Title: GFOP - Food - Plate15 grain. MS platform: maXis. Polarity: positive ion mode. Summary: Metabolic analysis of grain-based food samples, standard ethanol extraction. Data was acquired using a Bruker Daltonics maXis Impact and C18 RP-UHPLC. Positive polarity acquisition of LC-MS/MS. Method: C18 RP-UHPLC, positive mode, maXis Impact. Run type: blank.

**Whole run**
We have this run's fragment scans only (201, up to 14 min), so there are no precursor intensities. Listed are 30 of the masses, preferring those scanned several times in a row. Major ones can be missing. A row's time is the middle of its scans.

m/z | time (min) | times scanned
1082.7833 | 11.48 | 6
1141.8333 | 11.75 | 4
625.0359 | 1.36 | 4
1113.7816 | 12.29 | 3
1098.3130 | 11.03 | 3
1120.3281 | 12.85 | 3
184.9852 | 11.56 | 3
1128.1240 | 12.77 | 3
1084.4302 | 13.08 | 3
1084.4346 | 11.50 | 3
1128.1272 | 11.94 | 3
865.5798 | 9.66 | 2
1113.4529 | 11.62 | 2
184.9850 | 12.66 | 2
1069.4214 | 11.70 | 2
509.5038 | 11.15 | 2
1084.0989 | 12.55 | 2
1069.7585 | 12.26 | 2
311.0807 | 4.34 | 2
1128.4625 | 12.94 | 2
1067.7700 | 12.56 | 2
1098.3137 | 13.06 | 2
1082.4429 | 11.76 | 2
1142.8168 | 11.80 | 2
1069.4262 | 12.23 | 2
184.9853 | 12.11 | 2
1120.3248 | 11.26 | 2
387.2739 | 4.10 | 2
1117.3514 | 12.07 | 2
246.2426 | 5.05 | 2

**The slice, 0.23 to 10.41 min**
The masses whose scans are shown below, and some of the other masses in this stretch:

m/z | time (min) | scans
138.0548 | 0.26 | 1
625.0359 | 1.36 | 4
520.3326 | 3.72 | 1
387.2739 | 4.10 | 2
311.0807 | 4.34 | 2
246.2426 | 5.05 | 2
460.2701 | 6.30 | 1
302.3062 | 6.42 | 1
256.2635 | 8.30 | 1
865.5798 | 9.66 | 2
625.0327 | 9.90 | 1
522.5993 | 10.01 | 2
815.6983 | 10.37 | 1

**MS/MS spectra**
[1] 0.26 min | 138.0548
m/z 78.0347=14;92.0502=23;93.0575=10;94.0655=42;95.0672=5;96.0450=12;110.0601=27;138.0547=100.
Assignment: Ion formula C7H8NO2+; adduct and structure open. Likely class: Pyridines and derivatives.

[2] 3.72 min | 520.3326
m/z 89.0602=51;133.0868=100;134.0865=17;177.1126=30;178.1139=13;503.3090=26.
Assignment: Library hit: undecaethylene glycol; C22H46O12; [M+NH4]+; OCCOCCOCCOCCOCCOCCOCCOCCOCCOCCOCCO. No standard was run, so an isomer is possible. (Organic oxygen compounds > Organooxygen compounds)

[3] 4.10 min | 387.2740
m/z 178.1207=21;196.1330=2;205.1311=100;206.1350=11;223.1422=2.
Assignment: Fragments: 205.1311 C10H18N2NaO+, 178.1207 C9H17NNaO+. Ion formula C20H36N4NaO2+; adduct and structure open.

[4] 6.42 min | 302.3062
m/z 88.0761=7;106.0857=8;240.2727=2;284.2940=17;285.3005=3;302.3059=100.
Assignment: Ion formula C18H40NO2+; adduct and structure open. Likely class: Fatty Acyls.

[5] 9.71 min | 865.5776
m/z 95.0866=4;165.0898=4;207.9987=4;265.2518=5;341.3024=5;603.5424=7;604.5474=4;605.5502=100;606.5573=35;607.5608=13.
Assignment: Ion C45H86O13P+, likely [M+H]+ of C45H85O13P; structure open. Likely class: Glycerophospholipids.

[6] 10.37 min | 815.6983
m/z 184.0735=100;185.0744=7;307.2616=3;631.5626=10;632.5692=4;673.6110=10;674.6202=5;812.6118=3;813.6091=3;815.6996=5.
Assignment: Fragments: 674.6202 C40H85NO4P+, 184.0735 C5H15NO4P+. Lipid: SM 42:1;O2 (C47H95N2O6P, [M+H]+). Sum composition; the individual chains are not resolved.

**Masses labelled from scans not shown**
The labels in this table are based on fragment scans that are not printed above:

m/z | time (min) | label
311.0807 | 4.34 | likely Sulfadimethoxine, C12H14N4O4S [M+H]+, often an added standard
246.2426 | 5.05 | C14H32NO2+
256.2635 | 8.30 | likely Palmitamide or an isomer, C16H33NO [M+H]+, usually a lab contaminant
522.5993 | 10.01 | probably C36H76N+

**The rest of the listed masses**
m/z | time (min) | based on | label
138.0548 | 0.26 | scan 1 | C7H8NO2+
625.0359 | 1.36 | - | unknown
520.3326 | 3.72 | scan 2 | putatively undecaethylene glycol, C22H46O12 [M+NH4]+, usually a lab contaminant
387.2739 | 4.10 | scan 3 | C20H36N4NaO2+
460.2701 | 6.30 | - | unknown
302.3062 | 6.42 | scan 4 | C18H40NO2+
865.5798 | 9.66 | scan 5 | probably C45H85O13P [M+H]+
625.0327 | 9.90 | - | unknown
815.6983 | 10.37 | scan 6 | SM 42:1;O2, C47H95N2O6P [M+H]+